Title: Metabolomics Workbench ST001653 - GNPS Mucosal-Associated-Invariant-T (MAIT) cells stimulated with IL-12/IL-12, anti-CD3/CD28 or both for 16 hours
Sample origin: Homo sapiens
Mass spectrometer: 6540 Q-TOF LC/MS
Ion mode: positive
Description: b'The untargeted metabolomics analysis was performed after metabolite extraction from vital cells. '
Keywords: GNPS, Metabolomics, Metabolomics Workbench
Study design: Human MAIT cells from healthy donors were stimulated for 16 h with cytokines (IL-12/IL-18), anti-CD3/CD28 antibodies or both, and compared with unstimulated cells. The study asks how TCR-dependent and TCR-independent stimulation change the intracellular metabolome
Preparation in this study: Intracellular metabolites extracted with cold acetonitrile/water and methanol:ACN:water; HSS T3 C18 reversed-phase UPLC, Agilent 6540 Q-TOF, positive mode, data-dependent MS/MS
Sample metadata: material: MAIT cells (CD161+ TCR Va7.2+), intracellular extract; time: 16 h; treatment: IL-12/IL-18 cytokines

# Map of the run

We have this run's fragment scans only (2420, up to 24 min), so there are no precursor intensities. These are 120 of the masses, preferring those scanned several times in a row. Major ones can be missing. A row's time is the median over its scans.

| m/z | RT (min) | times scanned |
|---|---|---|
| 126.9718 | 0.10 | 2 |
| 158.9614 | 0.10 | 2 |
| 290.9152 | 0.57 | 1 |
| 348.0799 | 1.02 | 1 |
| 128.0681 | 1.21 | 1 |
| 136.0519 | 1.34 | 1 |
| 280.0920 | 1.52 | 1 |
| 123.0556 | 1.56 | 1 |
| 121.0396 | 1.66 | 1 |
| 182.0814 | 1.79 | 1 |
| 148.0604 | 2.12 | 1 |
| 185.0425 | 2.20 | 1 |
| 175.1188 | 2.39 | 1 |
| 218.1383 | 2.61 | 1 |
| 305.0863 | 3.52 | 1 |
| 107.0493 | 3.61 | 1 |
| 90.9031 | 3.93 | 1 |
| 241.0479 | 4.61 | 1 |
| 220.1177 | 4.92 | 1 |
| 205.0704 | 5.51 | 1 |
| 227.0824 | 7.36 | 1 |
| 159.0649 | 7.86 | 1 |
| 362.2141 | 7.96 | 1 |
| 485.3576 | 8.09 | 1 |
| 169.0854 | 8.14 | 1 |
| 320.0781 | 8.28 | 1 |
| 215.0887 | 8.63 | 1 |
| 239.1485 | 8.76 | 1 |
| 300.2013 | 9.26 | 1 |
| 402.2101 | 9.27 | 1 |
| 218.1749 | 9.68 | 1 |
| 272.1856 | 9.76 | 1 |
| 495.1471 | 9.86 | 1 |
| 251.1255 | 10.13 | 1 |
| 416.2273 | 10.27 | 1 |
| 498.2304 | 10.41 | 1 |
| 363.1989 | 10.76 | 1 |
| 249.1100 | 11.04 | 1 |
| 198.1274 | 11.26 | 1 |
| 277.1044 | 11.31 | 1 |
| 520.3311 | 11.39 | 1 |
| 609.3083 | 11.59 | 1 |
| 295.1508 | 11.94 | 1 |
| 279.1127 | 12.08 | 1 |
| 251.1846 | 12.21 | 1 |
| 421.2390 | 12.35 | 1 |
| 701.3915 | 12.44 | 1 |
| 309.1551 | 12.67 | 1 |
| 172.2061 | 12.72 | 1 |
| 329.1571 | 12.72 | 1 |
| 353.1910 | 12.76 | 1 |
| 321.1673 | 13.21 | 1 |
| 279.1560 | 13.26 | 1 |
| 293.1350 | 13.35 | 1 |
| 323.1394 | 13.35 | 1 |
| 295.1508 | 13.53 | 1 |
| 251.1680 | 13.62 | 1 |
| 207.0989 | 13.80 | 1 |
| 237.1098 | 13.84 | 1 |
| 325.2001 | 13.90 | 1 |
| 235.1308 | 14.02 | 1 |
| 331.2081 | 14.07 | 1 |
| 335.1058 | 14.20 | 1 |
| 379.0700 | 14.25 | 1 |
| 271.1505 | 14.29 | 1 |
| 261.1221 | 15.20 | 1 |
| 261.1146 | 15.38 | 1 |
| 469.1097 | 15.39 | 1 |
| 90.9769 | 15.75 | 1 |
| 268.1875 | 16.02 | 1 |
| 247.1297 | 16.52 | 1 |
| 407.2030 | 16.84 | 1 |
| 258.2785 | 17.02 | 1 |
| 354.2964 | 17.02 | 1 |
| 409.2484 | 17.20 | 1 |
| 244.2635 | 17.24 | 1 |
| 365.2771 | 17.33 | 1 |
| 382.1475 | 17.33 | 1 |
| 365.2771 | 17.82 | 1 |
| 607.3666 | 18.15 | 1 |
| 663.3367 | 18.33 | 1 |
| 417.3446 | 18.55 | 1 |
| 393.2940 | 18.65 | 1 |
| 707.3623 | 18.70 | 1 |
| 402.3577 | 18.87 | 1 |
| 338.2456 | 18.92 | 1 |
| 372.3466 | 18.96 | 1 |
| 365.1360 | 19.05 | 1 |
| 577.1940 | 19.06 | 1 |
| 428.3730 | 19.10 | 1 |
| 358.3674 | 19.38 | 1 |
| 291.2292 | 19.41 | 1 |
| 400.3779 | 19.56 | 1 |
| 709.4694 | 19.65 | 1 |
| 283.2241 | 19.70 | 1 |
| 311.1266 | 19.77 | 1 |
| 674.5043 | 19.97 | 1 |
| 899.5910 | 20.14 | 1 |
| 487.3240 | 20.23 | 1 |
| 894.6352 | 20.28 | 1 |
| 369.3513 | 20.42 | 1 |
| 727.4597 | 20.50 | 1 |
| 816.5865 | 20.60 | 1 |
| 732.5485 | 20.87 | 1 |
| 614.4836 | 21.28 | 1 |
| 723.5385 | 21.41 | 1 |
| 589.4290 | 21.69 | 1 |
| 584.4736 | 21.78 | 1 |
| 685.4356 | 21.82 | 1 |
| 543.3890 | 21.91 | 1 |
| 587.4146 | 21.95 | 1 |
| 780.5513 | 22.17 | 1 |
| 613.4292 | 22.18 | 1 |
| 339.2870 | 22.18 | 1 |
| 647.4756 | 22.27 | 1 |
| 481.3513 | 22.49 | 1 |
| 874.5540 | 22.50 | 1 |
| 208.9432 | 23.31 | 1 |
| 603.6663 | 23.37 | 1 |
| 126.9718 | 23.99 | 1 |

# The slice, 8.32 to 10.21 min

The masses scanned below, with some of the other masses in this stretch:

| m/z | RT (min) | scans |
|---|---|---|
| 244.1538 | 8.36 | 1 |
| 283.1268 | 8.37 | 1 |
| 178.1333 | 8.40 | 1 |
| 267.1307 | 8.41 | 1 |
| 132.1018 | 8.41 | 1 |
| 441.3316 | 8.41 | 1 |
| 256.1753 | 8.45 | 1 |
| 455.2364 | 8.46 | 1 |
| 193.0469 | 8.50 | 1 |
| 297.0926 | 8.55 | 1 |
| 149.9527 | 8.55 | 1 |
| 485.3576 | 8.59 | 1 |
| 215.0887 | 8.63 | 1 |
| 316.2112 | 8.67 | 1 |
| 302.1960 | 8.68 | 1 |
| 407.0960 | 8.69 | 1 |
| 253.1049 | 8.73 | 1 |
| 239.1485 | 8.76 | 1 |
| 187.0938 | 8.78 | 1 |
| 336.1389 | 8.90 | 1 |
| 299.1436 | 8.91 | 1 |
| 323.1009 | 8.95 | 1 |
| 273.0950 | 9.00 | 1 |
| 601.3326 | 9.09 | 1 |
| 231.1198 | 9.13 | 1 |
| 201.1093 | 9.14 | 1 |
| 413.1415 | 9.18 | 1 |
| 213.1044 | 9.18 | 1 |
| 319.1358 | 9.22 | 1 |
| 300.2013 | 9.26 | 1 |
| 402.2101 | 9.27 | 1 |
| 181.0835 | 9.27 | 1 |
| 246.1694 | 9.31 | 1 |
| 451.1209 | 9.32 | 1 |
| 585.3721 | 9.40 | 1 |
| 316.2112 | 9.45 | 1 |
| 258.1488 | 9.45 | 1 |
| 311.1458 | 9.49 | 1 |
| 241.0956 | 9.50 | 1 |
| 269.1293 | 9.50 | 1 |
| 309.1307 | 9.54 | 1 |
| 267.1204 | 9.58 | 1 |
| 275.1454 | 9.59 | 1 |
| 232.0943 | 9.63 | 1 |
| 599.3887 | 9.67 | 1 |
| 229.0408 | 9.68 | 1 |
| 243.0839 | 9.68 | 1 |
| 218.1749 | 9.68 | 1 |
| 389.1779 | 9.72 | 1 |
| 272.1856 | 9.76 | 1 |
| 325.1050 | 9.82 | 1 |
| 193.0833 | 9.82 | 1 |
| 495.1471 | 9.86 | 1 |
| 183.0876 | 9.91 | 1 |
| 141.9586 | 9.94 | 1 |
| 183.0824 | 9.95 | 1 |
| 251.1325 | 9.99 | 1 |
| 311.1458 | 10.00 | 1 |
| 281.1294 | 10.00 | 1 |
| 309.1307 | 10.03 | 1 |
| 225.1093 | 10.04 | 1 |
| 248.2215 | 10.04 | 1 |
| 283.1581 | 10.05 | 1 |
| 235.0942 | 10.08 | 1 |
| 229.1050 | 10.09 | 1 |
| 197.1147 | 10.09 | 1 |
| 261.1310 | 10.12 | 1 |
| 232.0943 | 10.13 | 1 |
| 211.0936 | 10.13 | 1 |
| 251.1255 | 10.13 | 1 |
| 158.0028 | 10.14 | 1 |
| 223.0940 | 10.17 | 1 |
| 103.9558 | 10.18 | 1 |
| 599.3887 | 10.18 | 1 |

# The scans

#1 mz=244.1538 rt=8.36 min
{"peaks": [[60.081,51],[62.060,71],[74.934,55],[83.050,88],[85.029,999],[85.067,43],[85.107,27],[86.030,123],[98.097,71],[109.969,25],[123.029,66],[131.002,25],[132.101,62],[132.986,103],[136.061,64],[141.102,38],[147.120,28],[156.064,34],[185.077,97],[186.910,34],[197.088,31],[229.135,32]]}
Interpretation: Ion formula C12H22NO4+; adduct and structure open. (p = 0.99).
Peak formulas, by exact mass:
m/z 136.061 C4H10NO4+
m/z 98.097 C6H12N+
m/z 85.029 C4H5O2+
m/z 83.050 C5H7O+
m/z 62.060 C2H8NO+
m/z 60.081 C3H10N+

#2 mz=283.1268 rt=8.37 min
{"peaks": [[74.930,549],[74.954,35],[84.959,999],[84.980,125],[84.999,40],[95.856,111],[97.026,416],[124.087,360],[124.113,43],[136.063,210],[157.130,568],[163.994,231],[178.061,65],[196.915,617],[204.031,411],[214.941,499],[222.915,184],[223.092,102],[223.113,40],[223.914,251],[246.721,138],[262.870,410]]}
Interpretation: Ion formula C11H20N2NaO5+; adduct and structure open. Another ion of the same compound would help confirm this. Some main peaks are unassigned, so the spectrum may be mixed.

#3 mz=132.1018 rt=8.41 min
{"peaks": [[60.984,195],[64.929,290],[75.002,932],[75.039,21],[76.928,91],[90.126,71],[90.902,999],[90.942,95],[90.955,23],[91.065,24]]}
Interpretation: Ion formula C6H14NO2+; adduct and structure open. Some main peaks are unassigned, so the spectrum may be mixed.

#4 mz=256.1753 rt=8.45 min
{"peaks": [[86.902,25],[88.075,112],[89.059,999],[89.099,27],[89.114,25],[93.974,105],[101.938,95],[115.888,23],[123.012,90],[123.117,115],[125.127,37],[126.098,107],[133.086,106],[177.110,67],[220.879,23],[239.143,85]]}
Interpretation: Ion formula C10H26NO6+; adduct and structure open. (p = 0.92).
Peak formulas, by exact mass:
m/z 133.086 C6H13O3+
m/z 123.117 C9H15+
m/z 89.059 C4H9O2+
m/z 88.075 C4H10NO+

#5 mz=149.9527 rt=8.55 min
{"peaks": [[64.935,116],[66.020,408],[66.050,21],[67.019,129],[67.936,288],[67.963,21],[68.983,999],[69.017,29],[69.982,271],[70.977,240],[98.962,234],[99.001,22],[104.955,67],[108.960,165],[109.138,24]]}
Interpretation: Likely inorganic or metal-containing ion. (p = 0.65)

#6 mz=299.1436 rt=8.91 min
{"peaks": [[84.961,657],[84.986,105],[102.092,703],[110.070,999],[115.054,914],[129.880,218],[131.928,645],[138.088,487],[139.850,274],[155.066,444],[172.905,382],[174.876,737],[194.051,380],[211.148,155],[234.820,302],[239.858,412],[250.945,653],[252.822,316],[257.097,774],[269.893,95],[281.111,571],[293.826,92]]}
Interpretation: Mass differences fit C3H6 to 257.097. Formula: undetermined. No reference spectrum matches.

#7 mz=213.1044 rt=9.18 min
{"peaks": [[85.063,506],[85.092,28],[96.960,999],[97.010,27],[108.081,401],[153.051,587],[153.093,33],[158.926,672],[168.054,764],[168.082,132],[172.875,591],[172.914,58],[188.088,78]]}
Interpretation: Mass differences fit CH3NO to 168.082. Formula: undetermined. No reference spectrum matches.

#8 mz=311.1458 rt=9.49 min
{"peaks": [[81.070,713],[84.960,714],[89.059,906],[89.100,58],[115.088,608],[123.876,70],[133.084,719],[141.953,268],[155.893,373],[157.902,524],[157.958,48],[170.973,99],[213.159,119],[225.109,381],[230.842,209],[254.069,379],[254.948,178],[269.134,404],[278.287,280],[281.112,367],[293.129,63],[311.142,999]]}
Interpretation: Mass differences fit C2H2O to 269.134. Formula: undetermined. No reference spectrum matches.

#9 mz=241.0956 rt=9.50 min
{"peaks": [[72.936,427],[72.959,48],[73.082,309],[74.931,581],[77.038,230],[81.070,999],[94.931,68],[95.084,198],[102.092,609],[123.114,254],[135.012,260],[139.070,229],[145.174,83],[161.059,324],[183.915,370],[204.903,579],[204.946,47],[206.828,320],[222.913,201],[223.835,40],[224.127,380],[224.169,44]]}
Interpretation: Formula: undetermined. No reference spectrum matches.

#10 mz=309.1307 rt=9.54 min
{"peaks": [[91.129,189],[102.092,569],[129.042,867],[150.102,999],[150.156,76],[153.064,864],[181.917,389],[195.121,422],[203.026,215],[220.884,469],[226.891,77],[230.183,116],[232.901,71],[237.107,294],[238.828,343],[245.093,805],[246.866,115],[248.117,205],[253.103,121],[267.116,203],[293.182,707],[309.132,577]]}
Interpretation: Formula: undetermined. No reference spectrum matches.

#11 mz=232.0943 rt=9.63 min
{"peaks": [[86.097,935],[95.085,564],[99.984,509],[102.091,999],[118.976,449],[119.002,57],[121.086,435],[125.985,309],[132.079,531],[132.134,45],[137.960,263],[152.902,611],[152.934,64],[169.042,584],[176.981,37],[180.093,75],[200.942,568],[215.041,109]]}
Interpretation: Formula: undetermined. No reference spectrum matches.

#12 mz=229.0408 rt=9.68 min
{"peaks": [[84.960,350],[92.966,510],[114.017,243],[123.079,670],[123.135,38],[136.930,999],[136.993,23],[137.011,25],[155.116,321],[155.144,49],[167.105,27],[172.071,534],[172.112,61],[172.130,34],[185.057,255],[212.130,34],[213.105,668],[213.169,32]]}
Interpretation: Formula: undetermined. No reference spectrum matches.

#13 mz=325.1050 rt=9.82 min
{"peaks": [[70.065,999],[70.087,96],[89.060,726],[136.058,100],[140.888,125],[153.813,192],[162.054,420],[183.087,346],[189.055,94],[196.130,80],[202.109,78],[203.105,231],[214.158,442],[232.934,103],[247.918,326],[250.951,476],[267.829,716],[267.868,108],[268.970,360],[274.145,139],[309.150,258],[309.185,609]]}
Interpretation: Formula: undetermined. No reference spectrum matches.

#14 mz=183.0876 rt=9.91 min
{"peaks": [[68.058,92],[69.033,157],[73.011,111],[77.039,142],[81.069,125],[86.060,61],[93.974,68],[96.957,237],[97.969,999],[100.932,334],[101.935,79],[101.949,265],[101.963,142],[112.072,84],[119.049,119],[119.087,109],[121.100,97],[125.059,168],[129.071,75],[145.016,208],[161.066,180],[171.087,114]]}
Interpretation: Formula: undetermined. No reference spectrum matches.

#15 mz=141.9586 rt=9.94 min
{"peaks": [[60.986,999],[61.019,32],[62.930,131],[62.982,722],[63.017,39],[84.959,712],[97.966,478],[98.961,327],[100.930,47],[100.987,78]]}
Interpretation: Likely inorganic or metal-containing ion. This scan alone may not settle the call. (p = 0.78)

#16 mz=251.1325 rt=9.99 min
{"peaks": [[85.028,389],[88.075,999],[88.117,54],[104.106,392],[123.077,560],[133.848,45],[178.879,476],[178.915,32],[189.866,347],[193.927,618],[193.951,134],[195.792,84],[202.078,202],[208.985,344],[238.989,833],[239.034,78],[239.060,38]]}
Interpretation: Formula: undetermined. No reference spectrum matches.

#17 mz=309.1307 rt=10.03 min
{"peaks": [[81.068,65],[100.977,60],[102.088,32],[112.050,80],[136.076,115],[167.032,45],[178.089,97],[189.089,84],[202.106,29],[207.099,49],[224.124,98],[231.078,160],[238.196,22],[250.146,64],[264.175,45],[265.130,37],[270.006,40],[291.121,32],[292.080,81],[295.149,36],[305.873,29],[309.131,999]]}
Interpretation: Mass differences fit H2O to 291.121. Formula: undetermined. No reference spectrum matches.

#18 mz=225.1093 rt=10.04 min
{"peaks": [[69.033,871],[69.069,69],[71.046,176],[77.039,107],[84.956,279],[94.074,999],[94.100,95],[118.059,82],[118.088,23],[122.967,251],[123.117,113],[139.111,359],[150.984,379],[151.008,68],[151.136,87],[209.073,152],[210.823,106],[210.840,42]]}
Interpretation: Formula: undetermined. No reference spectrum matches.

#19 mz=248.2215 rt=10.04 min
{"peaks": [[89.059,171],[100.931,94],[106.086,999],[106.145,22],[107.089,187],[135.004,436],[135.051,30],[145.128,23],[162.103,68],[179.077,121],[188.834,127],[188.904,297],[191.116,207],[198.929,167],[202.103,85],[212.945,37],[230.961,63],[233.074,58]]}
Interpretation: Tentative composition C13H30NO3+. Some main peaks are unassigned, so the spectrum may be mixed.

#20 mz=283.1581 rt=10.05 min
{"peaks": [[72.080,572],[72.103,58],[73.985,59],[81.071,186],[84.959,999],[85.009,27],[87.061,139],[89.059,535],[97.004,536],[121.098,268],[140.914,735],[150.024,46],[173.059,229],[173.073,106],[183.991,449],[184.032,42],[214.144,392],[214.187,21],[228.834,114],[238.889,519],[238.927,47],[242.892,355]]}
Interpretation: Formula: undetermined. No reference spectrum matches.

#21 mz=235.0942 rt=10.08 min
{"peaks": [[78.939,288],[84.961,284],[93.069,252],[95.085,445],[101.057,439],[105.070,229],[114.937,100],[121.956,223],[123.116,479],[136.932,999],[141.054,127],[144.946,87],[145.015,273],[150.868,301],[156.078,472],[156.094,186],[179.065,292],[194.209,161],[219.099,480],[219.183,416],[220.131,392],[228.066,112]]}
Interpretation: Formula: undetermined. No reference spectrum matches.

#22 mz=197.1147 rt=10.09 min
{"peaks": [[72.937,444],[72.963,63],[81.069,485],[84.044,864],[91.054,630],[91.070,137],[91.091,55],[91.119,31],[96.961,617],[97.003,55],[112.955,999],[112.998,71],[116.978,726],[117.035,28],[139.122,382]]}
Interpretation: Formula: undetermined. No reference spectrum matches.

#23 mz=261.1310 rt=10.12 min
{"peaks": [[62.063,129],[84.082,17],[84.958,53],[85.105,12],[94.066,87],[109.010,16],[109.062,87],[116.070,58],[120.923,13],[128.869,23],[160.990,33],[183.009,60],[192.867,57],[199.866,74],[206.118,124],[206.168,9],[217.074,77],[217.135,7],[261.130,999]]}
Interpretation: Formula: undetermined. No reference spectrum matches.

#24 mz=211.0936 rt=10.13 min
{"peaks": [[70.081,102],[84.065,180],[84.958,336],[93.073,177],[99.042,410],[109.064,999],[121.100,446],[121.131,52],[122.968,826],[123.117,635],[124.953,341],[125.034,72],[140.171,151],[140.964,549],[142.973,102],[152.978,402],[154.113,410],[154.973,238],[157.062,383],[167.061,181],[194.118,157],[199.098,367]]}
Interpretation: Tentative composition C9H16NaO4+. Some main peaks are unassigned, so the spectrum may be mixed.

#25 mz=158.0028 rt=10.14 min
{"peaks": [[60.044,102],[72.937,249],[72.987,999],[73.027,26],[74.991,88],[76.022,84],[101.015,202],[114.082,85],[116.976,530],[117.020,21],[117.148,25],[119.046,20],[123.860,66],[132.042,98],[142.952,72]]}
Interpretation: Likely inorganic or metal-containing ion. (p = 0.80)

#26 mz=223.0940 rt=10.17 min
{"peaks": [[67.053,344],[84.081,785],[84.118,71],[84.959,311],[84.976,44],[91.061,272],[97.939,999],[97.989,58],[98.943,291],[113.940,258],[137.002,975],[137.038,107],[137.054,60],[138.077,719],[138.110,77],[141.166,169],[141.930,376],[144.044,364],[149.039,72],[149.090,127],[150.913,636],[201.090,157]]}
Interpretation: Formula: undetermined. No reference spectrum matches.

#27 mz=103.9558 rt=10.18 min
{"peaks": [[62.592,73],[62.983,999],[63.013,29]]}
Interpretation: Likely inorganic or metal-containing ion. This scan alone may not settle the call. (p = 0.78)

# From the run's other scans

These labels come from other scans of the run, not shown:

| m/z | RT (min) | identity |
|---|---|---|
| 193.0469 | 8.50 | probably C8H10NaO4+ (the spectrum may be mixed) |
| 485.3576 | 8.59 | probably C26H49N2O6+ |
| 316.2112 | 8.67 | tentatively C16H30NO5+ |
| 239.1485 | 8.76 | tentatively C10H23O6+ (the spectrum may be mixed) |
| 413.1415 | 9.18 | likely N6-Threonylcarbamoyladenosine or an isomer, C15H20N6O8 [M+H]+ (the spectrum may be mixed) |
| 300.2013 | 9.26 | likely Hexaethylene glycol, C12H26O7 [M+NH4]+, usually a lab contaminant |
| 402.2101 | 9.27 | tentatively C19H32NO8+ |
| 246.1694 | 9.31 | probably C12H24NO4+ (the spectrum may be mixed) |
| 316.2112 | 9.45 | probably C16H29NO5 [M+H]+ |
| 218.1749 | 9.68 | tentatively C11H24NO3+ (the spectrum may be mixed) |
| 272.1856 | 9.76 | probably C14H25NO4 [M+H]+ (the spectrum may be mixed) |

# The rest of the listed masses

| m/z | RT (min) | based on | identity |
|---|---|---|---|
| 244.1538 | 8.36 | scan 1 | C12H22NO4+ |
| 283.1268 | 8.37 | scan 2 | probably C11H20N2NaO5+ (the spectrum may be mixed) |
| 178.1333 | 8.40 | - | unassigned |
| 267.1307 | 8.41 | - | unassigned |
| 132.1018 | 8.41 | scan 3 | probably C6H14NO2+ (the spectrum may be mixed) |
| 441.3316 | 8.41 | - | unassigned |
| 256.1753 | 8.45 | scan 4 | C10H26NO6+ |
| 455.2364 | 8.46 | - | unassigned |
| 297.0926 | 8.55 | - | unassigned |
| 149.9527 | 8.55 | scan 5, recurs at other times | probably an inorganic or metal-containing ion (perhaps background, or a peak's tail) |
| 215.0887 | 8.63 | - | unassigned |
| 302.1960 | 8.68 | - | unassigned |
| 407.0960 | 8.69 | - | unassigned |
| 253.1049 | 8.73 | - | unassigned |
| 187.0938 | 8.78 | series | likely a PEG-type polymer or detergent, in a series 44.026 Da apart in neutral mass |
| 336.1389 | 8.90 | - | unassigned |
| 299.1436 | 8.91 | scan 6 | unassigned |
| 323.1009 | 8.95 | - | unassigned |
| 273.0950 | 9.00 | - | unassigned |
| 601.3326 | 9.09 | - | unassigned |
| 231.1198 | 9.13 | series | likely a PEG-type polymer or detergent, in a series 44.026 Da apart in neutral mass |
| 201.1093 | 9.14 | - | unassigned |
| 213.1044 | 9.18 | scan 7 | unassigned |
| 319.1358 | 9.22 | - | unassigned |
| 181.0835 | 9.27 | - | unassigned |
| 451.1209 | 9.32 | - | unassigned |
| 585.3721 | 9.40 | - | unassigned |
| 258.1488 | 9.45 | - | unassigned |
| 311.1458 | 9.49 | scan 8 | unassigned |
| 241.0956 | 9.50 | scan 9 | unassigned |
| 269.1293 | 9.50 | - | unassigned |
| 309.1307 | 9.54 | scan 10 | unassigned |
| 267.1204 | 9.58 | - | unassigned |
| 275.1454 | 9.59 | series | likely a PEG-type polymer or detergent, in a series 44.026 Da apart in neutral mass |
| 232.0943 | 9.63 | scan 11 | unassigned |
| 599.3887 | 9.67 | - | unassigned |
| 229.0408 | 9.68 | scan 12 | unassigned |
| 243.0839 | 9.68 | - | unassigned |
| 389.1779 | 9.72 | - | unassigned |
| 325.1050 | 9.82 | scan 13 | unassigned |
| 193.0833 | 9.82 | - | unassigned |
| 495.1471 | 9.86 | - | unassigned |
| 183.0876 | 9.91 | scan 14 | unassigned |
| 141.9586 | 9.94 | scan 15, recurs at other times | probably an inorganic or metal-containing ion (perhaps background, or a peak's tail) |
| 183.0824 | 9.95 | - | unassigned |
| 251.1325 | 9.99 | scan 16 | unassigned |
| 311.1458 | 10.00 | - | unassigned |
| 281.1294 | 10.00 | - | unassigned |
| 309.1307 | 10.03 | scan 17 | unassigned |
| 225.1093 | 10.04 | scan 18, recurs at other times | unassigned (perhaps background, or a peak's tail) |
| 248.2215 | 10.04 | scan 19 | tentatively C13H30NO3+ (the spectrum may be mixed) |
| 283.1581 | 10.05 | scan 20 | unassigned |
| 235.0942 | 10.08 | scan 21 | unassigned |
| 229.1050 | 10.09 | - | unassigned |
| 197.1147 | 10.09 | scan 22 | unassigned |
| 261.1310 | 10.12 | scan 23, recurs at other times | unassigned (perhaps background, or a peak's tail) |
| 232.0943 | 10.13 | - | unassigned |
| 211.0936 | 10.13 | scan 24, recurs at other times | tentatively C9H16NaO4+ (the spectrum may be mixed) (perhaps background, or a peak's tail) |
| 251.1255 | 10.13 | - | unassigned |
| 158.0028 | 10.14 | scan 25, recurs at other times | probably an inorganic or metal-containing ion (perhaps background, or a peak's tail) |
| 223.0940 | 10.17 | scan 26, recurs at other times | unassigned (perhaps background, or a peak's tail) |
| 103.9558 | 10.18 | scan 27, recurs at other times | probably an inorganic or metal-containing ion (perhaps background, or a peak's tail) |
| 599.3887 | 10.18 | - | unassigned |